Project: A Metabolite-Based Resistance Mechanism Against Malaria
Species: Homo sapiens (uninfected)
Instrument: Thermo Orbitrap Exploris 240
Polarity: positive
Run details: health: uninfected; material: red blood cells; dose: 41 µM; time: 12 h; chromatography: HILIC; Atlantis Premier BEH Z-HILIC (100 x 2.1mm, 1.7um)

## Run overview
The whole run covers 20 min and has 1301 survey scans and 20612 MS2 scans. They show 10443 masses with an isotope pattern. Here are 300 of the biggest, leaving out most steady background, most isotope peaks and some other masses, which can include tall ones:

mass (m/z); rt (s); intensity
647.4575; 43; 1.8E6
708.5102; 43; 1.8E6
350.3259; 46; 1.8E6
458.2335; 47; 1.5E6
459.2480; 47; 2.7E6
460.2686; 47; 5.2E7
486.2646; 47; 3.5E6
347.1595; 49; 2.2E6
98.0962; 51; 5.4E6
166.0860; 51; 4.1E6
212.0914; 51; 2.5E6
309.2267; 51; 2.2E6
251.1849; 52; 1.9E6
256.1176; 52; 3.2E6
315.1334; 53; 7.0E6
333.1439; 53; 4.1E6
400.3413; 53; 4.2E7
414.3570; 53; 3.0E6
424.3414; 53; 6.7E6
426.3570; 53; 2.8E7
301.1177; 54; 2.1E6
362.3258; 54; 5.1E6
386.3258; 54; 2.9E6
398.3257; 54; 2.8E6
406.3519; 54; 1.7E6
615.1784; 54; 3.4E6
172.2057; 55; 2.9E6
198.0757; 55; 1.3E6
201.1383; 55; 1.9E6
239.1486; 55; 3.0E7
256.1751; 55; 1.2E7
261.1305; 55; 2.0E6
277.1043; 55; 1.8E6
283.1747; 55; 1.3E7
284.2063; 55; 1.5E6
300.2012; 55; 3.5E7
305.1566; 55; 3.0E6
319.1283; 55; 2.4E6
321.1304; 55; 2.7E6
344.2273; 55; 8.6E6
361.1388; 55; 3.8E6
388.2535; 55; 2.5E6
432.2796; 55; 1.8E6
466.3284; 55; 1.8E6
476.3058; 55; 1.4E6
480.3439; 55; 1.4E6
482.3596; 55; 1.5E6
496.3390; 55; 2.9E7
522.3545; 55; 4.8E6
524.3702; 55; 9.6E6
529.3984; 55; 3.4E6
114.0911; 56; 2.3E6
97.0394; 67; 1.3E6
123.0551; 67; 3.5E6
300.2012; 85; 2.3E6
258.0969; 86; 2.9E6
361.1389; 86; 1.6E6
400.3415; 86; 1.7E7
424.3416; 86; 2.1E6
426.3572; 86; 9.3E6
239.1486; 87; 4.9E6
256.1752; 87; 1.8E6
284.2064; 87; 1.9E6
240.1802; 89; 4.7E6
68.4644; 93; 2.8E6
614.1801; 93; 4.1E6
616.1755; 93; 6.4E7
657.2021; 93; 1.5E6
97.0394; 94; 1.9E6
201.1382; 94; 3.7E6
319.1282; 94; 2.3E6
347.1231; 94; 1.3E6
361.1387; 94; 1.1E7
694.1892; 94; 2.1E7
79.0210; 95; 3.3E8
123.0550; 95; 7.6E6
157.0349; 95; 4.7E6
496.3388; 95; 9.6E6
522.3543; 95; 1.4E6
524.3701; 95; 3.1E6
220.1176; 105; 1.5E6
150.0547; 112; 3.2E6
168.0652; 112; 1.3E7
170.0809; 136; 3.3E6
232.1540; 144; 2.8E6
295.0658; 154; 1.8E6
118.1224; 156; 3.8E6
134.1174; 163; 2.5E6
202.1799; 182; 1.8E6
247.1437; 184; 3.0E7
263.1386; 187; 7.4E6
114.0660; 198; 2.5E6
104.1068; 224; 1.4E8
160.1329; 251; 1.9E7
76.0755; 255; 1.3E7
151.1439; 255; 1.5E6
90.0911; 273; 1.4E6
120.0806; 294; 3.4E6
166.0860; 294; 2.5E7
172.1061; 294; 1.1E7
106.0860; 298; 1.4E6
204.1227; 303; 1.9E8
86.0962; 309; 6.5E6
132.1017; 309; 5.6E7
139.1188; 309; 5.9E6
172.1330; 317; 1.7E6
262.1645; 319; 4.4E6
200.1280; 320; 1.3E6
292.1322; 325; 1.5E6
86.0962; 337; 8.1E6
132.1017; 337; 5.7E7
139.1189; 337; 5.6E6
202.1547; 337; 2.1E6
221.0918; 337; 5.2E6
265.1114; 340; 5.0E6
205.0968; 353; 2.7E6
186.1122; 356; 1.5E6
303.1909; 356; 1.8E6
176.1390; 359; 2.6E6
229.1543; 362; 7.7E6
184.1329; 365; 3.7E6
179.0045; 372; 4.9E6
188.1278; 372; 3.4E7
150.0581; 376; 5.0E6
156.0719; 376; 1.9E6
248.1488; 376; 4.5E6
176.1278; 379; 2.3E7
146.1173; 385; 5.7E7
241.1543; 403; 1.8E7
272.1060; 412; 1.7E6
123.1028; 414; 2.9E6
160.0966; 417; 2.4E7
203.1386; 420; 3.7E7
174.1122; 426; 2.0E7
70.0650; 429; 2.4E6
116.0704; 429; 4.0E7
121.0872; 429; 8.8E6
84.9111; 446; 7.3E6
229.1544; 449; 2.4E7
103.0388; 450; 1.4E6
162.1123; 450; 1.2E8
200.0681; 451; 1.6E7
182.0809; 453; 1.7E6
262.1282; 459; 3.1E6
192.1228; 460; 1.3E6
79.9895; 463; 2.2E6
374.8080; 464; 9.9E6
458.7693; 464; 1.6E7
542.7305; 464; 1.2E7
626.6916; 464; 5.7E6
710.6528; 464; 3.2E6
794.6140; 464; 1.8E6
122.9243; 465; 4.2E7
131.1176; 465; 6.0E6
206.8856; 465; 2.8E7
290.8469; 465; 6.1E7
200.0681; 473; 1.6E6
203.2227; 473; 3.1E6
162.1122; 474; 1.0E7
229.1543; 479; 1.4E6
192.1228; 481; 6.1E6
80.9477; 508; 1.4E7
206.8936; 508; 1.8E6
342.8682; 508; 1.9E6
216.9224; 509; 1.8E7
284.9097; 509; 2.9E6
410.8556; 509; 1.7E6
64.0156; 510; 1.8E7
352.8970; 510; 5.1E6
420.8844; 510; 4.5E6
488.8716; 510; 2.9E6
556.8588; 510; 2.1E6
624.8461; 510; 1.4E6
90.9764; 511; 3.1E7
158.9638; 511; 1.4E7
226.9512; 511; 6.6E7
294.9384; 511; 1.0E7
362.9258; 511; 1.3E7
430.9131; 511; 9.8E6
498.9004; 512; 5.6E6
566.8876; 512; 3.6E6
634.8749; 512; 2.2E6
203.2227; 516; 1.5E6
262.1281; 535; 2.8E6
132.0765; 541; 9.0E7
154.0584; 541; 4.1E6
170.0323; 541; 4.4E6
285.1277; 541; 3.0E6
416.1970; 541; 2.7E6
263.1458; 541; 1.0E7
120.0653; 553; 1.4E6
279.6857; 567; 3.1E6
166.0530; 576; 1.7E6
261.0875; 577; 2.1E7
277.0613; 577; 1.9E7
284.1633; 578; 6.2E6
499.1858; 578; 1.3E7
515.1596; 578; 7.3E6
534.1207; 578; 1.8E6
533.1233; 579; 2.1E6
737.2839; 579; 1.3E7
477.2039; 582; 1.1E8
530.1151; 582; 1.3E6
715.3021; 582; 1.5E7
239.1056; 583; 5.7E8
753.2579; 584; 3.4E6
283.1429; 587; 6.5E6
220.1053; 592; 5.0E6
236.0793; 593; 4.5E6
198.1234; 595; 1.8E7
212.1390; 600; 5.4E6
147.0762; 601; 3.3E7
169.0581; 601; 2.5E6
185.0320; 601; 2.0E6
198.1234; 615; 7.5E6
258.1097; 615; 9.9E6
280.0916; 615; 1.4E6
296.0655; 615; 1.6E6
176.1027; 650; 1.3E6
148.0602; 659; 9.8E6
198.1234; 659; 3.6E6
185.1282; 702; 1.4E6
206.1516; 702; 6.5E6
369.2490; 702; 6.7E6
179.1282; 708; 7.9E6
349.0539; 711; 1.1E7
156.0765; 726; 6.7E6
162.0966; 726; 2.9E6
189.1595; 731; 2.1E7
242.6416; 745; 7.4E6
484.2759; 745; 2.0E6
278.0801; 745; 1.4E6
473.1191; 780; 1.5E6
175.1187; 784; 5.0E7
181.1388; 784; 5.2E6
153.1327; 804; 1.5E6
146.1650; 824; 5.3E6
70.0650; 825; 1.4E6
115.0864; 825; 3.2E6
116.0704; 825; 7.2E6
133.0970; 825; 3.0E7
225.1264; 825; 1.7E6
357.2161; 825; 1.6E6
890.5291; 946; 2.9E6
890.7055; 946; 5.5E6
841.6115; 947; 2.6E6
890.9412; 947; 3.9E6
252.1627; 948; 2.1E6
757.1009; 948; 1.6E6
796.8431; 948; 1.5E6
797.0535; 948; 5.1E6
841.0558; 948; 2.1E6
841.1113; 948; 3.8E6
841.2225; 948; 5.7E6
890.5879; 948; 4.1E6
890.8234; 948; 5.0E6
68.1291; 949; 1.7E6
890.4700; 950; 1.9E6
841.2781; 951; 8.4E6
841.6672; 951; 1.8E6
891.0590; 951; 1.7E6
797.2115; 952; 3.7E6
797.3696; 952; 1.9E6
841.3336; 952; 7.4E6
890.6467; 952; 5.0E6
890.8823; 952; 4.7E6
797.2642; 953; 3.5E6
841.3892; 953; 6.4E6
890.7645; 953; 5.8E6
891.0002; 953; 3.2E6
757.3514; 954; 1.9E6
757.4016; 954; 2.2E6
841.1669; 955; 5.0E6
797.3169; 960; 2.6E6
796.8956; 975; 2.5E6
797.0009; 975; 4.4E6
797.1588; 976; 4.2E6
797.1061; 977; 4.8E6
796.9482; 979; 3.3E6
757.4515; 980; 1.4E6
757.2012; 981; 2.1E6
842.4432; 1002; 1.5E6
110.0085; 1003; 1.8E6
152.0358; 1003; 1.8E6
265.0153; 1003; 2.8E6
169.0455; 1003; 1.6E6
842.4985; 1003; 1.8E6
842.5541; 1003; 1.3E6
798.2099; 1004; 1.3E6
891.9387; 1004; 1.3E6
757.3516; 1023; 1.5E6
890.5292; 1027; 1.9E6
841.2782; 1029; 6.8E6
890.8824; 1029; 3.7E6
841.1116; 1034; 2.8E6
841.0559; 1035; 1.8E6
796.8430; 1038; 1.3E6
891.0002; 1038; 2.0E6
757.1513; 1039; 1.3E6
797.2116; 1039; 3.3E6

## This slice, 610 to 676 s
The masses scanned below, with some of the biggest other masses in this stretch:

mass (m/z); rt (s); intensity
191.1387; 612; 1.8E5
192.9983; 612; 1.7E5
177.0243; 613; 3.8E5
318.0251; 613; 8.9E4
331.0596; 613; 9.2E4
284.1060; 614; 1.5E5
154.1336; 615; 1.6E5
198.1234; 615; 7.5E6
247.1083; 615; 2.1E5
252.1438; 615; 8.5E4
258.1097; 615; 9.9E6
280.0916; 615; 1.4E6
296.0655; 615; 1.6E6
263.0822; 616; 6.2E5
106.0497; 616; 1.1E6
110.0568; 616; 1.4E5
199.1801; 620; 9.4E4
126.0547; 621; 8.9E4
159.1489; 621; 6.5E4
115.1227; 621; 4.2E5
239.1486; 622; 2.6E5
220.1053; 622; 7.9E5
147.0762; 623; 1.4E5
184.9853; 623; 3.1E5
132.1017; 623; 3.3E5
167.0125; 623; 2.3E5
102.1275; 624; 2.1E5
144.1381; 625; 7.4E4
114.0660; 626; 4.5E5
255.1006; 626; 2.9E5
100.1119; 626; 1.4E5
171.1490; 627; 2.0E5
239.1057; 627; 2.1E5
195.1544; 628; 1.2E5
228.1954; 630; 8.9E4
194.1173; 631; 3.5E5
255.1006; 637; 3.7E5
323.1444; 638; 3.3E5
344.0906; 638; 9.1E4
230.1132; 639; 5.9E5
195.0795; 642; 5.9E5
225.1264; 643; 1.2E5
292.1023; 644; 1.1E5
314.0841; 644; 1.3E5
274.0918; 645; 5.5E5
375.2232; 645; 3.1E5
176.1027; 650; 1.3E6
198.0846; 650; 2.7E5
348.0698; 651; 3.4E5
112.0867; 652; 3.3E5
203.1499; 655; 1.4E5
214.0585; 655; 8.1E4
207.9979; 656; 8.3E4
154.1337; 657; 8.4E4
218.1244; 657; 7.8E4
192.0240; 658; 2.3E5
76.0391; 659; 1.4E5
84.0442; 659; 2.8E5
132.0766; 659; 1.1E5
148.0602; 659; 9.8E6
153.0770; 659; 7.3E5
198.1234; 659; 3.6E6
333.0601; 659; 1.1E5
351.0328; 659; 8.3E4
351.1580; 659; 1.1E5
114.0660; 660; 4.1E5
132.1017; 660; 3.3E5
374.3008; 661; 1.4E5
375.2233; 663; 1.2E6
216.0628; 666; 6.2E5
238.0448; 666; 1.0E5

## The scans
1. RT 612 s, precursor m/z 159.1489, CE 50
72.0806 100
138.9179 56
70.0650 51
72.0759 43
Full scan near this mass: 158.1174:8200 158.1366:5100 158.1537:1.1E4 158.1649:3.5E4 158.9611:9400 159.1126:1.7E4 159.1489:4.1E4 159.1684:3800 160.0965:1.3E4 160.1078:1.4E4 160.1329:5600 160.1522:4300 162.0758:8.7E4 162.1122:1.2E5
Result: The ion is C8H19N2O+.
Peak assignments:
- 70.0650 C4H8N+
- 72.0806 C4H10N+

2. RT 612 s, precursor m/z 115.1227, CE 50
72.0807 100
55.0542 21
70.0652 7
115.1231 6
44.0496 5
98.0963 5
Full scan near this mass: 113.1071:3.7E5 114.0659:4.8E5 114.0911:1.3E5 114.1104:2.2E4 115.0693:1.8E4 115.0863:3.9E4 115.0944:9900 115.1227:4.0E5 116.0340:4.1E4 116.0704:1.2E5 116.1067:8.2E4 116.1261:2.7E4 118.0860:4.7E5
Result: C6H15N2+; most likely C6H14N2 as [M+H]+. No structure assigned.
Peak assignments:
- 44.0496 C2H6N+
- 55.0542 C4H7+
- 70.0652 C4H8N+
- 72.0807 C4H10N+
- 98.0963 C6H12N+
- 115.1231 C6H15N2+ precursor
Candidates for C6H14N2 [M+H]+, with the chance of each:
- 2,4,5-trimethylimidazolidine, CC1NC(C)C(C)N1, p=0.05
- 2-methyl-1,3-diazepane, CC1NCCCCN1, p=0.04
- N'-ethenylbutane-1,4-diamine, C=CNCCCCN, p=0.04
- 2-(aziridin-1-yl)-2-methylpropan-1-amine, CC(C)(CN)N1CC1, p=0.03
- something else, p=0.84

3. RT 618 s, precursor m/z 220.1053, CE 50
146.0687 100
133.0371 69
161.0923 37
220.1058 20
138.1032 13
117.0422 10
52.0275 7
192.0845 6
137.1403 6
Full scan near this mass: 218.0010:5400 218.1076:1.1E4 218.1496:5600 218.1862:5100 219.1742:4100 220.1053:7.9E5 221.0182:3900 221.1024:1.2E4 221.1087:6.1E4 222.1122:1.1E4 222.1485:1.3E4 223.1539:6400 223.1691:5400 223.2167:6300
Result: Tentatively Hercynine, C[N+](C)(C)C(Cc1cnc[nH]1)C(=O)[O-] (C9H15N3O2, [M+Na]+). Class: Carboxylic acids and derivatives.
Peak assignments:
- 117.0422 C5H6N2Na+
- 133.0371 C5H6N2NaO+
- 138.1032 C7H12N3+
- 146.0687 C6H9N3Na+
- 220.1058 C9H15N3NaO2+ precursor
Candidates for C9H15N3O2 [M+Na]+, with the chance of each:
- Hercynine, C[N+](C)(C)C(Cc1cnc[nH]1)C(=O)[O-], p=0.57
- something else, p=0.43

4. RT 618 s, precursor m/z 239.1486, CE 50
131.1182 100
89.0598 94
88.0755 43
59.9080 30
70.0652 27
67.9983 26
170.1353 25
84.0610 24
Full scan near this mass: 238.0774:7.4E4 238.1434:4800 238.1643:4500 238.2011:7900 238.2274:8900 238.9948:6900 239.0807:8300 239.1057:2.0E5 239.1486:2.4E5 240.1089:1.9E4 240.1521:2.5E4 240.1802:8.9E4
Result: Low-mass fragments fit 131.1182 C6H15N2O+, 89.0598 C4H9O2+, 88.0755 C4H10NO+, 70.0652 C4H8N+.

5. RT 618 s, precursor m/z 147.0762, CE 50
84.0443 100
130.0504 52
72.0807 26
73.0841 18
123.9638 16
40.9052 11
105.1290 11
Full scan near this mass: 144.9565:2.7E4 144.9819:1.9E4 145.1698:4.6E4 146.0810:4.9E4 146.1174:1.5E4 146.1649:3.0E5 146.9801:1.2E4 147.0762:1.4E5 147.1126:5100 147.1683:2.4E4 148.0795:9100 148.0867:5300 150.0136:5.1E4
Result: Likely Glutamine, NC(=O)CCC(N)C(=O)O (C5H10N2O3, [M+H]+). Class: Carboxylic acids and derivatives.
Peak assignments:
- 72.0807 C4H10N+
- 84.0443 C4H6NO+
- 130.0504 C5H8NO3+
Candidates for C5H10N2O3 [M+H]+, with the chance of each:
- Glutamine, NC(=O)CCC(N)C(=O)O, p=0.89
- something else, p=0.11

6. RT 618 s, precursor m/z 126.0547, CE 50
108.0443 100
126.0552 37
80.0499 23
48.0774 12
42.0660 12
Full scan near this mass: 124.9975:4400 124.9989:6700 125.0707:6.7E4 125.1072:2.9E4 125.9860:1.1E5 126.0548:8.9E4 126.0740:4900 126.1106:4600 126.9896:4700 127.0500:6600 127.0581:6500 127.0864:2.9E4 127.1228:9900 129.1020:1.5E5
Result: C6H8NO2+; most likely C6H7NO2 as [M+H]+. No structure assigned. The spectrum may be mixed.
Peak assignments:
- 80.0499 C5H6N+
- 108.0443 C6H6NO+
- 126.0552 C6H8NO2+ precursor

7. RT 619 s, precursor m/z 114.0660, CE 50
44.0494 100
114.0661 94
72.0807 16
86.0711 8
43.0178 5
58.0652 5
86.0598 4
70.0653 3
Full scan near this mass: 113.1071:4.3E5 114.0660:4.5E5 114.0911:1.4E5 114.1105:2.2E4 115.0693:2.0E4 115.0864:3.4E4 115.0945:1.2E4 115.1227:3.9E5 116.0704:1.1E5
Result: Likely Creatinine, CN1CC(=O)NC1=N (C4H7N3O, [M+H]+). Class: Carboxylic acids and derivatives.
Peak assignments:
- 43.0178 C2H3O+
- 44.0494 C2H6N+
- 58.0652 C3H8N+
- 86.0711 C3H8N3+
- 114.0661 C4H8N3O+ precursor
Candidates for C4H7N3O [M+H]+, with the chance of each:
- Creatinine, CN1CC(=O)NC1=N, p=0.87
- something else, p=0.13

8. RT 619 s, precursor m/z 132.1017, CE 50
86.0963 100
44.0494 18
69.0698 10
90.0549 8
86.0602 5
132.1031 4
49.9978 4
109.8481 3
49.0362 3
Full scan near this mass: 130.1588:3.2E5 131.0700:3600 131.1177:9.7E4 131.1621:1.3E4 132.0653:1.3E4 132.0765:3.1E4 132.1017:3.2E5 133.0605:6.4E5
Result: [M+H]+ of C6H13NO2; probably Leucine, CC(C)CC(N)C(=O)O or a near isomer. Class: Carboxylic acids and derivatives.
Peak assignments:
- 44.0494 C2H6N+
- 69.0698 C5H9+
- 86.0602 C4H8NO+
- 86.0963 C5H12N+
- 90.0549 C3H8NO2+
- 132.1031 C6H14NO2+ precursor

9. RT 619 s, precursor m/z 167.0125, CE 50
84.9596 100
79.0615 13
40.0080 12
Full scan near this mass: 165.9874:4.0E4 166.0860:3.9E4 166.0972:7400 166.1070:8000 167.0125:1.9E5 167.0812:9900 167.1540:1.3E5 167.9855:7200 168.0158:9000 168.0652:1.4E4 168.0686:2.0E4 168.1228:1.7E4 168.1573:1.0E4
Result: Likely inorganic or metal-containing ion. This scan alone may not settle the call.

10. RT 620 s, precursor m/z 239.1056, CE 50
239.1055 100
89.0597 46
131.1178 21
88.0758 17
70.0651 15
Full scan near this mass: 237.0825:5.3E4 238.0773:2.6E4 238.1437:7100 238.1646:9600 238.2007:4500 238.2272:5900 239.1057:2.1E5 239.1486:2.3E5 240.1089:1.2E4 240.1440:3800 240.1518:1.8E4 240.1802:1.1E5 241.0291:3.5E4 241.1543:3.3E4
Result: Likely 4-(2-Hydroxyethyl)-1-piperazineethanesulfonic acid, O=S(=O)(O)CCN1CCN(CCO)CC1 (C8H18N2O4S, [M+H]+). Class: Diazinanes. The spectrum may be mixed.
Peak assignments:
- 70.0651 C4H8N+
- 88.0758 C4H10NO+
- 89.0597 C4H9O2+
- 131.1178 C6H15N2O+ from *N1CCN(CCO)CC1
- 239.1055 C8H19N2O4S+ precursor
Candidates for C8H18N2O4S [M+H]+, with the chance of each:
- 4-(2-Hydroxyethyl)-1-piperazineethanesulfonic acid, O=S(=O)(O)CCN1CCN(CCO)CC1, p=0.86
- something else, p=0.14

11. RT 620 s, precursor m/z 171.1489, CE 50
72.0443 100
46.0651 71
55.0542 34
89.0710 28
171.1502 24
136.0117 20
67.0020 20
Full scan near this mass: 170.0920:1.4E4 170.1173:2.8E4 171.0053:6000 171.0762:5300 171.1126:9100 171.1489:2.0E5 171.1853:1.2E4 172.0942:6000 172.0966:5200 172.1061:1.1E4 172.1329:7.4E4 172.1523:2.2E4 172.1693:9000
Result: Likely 3-Cyclohexyl-1,1-dimethylurea, CN(C)C(=O)NC1CCCCC1 (C9H18N2O, [M+H]+). Class: Organic carbonic acids and derivatives.
Peak assignments:
- 46.0651 C2H8N+
- 55.0542 C4H7+
- 72.0443 C3H6NO+
- 89.0710 C3H9N2O+
- 171.1502 C9H19N2O+ precursor
Candidates for C9H18N2O [M+H]+, with the chance of each:
- 3-Cyclohexyl-1,1-dimethylurea, CN(C)C(=O)NC1CCCCC1, p=0.90
- something else, p=0.10

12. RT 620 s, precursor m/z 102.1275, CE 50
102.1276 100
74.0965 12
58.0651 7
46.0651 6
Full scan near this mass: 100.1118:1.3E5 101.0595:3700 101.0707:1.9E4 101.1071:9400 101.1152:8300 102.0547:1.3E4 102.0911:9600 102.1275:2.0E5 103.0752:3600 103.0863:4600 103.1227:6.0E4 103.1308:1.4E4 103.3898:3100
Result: Likely Triethylamine, CCN(CC)CC (C6H15N, [M+H]+).
Peak assignments:
- 46.0651 C2H8N+
- 58.0651 C3H8N+
- 74.0965 C4H12N+
- 102.1276 C6H16N+ precursor
Candidates for C6H15N [M+H]+, with the chance of each:
- Triethylamine, CCN(CC)CC, p=0.71
- something else, p=0.29

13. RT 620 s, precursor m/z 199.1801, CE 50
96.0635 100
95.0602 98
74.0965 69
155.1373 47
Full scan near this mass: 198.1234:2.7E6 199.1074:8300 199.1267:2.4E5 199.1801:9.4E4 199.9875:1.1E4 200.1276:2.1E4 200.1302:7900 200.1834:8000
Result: C11H23N2O+; most likely C11H22N2O as [M+H]+. No structure assigned. The spectrum may be mixed.
Peak assignments:
- 74.0965 C4H12N+
- 95.0602 C5H7N2+

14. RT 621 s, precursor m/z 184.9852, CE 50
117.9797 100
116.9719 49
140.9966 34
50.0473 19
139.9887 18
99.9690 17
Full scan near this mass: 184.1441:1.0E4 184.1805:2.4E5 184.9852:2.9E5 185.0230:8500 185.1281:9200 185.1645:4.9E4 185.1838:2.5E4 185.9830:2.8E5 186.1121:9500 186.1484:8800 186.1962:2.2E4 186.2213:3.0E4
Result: Likely inorganic or metal-containing ion.

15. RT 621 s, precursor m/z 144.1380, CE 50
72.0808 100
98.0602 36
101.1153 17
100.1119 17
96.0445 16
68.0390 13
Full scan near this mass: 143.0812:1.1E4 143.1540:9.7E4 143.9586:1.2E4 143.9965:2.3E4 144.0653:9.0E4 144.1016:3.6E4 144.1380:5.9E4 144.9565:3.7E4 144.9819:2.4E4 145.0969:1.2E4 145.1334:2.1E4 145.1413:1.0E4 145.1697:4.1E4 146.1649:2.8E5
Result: C8H18NO+; most likely C8H17NO as [M+H]+. No structure assigned. This scan alone may not settle the call. The spectrum may be mixed.
Peak assignments:
- 72.0808 C4H10N+
- 100.1119 C6H14N+

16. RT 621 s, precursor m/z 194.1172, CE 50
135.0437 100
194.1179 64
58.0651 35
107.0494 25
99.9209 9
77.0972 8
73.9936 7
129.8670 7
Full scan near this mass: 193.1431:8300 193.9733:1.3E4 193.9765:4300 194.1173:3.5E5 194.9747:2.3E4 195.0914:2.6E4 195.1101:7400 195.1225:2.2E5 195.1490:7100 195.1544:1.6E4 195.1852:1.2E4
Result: Precursor loses C3H9N to 135.0437. Low-mass fragments fit 107.0494 C7H7O+, 58.0651 C3H8N+.

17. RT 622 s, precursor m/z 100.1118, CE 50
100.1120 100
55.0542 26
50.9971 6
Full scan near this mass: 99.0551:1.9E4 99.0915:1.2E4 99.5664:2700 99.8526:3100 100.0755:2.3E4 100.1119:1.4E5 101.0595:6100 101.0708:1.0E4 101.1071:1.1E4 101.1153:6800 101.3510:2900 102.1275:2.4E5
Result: The ion is C6H14N+. This scan alone may not settle the call.
Peak assignments:
- 55.0542 C4H7+
- 100.1120 C6H14N+ precursor

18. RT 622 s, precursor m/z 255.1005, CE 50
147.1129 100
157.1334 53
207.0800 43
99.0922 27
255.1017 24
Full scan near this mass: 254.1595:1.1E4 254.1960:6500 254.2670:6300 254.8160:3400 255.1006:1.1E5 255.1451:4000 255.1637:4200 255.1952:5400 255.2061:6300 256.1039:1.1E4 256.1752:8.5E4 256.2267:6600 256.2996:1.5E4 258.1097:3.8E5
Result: Ion formula probably C8H19N2O5S+.
Peak assignments:
- 99.0922 C5H11N2+
- 147.1129 C6H15N2O2+
- 157.1334 C8H17N2O+
- 207.0800 C7H15N2O3S+
- 255.1017 C8H19N2O5S+ precursor

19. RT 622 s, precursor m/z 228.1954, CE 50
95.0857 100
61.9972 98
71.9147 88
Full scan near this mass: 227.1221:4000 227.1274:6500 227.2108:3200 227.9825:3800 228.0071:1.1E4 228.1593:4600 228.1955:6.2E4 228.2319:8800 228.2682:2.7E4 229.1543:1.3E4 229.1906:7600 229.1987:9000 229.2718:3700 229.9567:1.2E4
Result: The ion is C13H26NO2+.

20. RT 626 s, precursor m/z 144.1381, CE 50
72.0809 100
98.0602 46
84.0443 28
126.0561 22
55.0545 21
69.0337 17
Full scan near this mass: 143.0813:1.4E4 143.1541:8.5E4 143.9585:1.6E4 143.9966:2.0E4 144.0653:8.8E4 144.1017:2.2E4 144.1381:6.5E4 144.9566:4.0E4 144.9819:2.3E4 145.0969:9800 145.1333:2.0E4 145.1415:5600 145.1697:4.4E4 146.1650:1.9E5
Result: The ion is C8H18NO+.
Peak assignments:
- 55.0545 C4H7+
- 69.0337 C4H5O+
- 72.0809 C4H10N+

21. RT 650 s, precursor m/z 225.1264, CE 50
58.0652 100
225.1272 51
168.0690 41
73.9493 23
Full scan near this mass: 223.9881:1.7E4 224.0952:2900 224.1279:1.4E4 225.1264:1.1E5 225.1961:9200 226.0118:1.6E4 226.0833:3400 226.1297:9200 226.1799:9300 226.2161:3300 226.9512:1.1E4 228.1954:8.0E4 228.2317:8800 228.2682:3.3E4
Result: C8H21N2O3S+; most likely C8H20N2O3S as [M+H]+. No structure assigned.
Peak assignments:
- 58.0652 C3H8N+
- 168.0690 C5H14NO3S+
- 225.1272 C8H21N2O3S+ precursor

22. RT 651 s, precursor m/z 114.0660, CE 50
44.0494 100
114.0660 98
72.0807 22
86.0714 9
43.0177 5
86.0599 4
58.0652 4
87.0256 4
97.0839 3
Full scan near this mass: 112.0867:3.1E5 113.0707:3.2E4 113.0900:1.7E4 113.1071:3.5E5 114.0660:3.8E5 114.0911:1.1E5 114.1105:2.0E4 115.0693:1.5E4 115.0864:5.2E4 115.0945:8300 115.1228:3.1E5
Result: Likely Creatinine, CN1CC(=O)NC1=N (C4H7N3O, [M+H]+). Class: Carboxylic acids and derivatives.
Peak assignments:
- 43.0177 C2H3O+
- 44.0494 C2H6N+
- 86.0714 C3H8N3+
- 114.0660 C4H8N3O+ precursor
Candidates for C4H7N3O [M+H]+, with the chance of each:
- Creatinine, CN1CC(=O)NC1=N, p=0.87
- something else, p=0.13

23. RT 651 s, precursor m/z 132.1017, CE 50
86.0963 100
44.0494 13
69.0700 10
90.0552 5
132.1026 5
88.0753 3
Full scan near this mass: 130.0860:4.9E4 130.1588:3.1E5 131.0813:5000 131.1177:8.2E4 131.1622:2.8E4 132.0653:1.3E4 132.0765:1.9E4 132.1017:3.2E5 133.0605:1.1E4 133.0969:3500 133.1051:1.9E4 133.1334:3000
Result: [M+H]+ of C6H13NO2; probably Leucine, CC(C)CC(N)C(=O)O or a near isomer.
Peak assignments:
- 44.0494 C2H6N+
- 69.0700 C5H9+
- 86.0963 C5H12N+
- 90.0552 C3H8NO2+
- 132.1026 C6H14NO2+ precursor

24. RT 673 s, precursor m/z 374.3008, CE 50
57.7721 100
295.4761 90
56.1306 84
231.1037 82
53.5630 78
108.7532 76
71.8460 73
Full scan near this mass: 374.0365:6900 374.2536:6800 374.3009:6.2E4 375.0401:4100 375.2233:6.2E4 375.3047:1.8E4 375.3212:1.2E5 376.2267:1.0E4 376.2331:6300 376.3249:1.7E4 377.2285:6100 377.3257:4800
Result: Ion formula probably C19H40N3O4+. This scan alone may not settle the call. Some main peaks are unassigned, so the spectrum may be mixed.

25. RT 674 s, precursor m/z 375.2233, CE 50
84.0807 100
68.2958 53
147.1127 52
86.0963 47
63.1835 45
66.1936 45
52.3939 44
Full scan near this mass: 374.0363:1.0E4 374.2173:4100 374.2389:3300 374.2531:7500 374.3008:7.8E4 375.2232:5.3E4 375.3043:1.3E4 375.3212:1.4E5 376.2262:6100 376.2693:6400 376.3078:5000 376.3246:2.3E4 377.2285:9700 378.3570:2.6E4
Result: Tentatively aspartylleucyllysine, CC(C)CC(NC(=O)C(N)CC(=O)O)C(=O)NC(CCCCN)C(=O)O or a related isomer (C16H30N4O6, [M+H]+). Class: Polypeptides. The spectrum may be mixed.
Peak assignments:
- 84.0807 C5H10N+
- 86.0963 C5H12N+
- 147.1127 C6H15N2O2+

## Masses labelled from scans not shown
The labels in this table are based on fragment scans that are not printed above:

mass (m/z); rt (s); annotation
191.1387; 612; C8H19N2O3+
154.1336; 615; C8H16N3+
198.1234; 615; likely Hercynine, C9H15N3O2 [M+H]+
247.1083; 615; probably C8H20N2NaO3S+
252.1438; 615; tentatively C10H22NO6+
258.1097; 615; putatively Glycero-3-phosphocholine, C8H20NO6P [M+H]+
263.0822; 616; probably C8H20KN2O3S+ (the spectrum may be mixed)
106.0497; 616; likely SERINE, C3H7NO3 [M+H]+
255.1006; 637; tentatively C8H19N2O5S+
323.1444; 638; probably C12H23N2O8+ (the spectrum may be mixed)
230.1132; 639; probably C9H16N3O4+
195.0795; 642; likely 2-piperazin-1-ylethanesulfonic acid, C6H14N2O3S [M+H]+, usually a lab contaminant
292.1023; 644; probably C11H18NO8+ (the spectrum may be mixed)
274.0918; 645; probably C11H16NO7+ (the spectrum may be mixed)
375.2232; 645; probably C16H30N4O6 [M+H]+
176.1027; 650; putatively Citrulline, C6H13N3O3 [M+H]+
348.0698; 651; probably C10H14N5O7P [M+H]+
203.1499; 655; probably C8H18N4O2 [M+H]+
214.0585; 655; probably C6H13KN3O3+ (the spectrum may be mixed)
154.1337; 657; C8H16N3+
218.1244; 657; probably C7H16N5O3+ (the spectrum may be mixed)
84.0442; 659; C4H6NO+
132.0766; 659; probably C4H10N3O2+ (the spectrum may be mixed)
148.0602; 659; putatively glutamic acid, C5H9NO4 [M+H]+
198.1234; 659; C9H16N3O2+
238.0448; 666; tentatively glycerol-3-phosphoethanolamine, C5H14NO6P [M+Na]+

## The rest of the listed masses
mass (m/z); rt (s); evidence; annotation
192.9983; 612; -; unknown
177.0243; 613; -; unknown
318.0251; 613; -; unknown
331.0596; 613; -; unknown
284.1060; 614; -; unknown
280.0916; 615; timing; probably [M+Na]+ of the molecule that gives 258.1097 (putatively Glycero-3-phosphocholine)
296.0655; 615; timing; probably [M+K]+ of the molecule that gives 258.1097 (putatively Glycero-3-phosphocholine)
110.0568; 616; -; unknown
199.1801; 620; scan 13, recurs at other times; probably C11H22N2O [M+H]+ (the spectrum may be mixed) (perhaps background, or a peak's tail)
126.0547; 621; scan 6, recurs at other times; probably C6H7NO2 [M+H]+ (the spectrum may be mixed) (perhaps background, or a peak's tail)
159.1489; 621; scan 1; C8H19N2O+
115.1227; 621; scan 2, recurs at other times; probably C6H14N2 [M+H]+ (perhaps background, or a peak's tail)
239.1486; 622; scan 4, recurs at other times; unknown (perhaps background, or a peak's tail)
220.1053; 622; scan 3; tentatively Hercynine, C9H15N3O2 [M+Na]+
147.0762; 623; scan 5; likely Glutamine, C5H10N2O3 [M+H]+
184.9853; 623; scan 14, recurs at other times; probably an inorganic or metal-containing ion (perhaps background, or a peak's tail)
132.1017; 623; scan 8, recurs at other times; likely Leucine or an isomer, C6H13NO2 [M+H]+ (perhaps background, or a peak's tail)
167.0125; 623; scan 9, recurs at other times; probably an inorganic or metal-containing ion (perhaps background, or a peak's tail)
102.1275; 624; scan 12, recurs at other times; likely Triethylamine, C6H15N [M+H]+, usually a lab contaminant (perhaps background, or a peak's tail)
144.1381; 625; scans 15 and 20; probably C8H17NO [M+H]+ (the spectrum may be mixed)
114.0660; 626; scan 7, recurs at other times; likely Creatinine, C4H7N3O [M+H]+ (perhaps background, or a peak's tail)
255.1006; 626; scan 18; tentatively C8H19N2O5S+
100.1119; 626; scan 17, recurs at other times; probably C6H14N+ (perhaps background, or a peak's tail)
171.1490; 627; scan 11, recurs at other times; likely 3-Cyclohexyl-1,1-dimethylurea, C9H18N2O [M+H]+ (perhaps background, or a peak's tail)
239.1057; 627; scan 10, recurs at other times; likely 4-(2-Hydroxyethyl)-1-piperazineethanesulfonic acid, C8H18N2O4S [M+H]+ (the spectrum may be mixed), usually a lab contaminant (perhaps background, or a peak's tail)
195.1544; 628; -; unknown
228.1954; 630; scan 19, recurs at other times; probably C13H26NO2+ (perhaps background, or a peak's tail)
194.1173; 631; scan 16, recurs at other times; unknown (perhaps background, or a peak's tail)
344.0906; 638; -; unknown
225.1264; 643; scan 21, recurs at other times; probably C8H20N2O3S [M+H]+ (perhaps background, or a peak's tail)
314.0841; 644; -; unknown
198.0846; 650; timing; probably [M+Na]+ of the molecule that gives 176.1027 (putatively Citrulline)
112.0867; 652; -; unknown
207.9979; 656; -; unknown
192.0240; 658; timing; probably [M+2Na-H]+ of the molecule that gives 148.0602 (putatively glutamic acid)
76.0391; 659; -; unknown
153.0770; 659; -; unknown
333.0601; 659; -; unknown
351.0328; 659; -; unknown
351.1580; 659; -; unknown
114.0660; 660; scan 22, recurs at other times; likely Creatinine, C4H7N3O [M+H]+ (perhaps background, or a peak's tail)
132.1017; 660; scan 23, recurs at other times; likely Leucine or an isomer, C6H13NO2 [M+H]+ (perhaps background, or a peak's tail)
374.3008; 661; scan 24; tentatively C19H40N3O4+ (the spectrum may be mixed)
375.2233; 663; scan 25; tentatively aspartylleucyllysine or an isomer, C16H30N4O6 [M+H]+ (the spectrum may be mixed)
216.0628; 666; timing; probably [M+H]+ of the molecule that gives 238.0448 (tentatively glycerol-3-phosphoethanolamine)

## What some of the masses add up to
- At 615 s, 3 masses probably come from one molecule, putatively Glycero-3-phosphocholine (C8H20NO6P): 258.1097 [M+H]+, 280.0916 [M+Na]+ and 296.0655 [M+K]+.
- At 650 s, 2 masses probably come from one molecule, putatively Citrulline (C6H13N3O3): 176.1027 [M+H]+ and 198.0846 [M+Na]+.
- At 659 s, 2 masses probably come from one molecule, putatively glutamic acid (C5H9NO4): 148.0602 [M+H]+ and 192.0240 [M+2Na-H]+.
- At 666 s, 2 masses probably come from one molecule, tentatively glycerol-3-phosphoethanolamine (C5H14NO6P): 238.0448 [M+Na]+ and 216.0628 [M+H]+.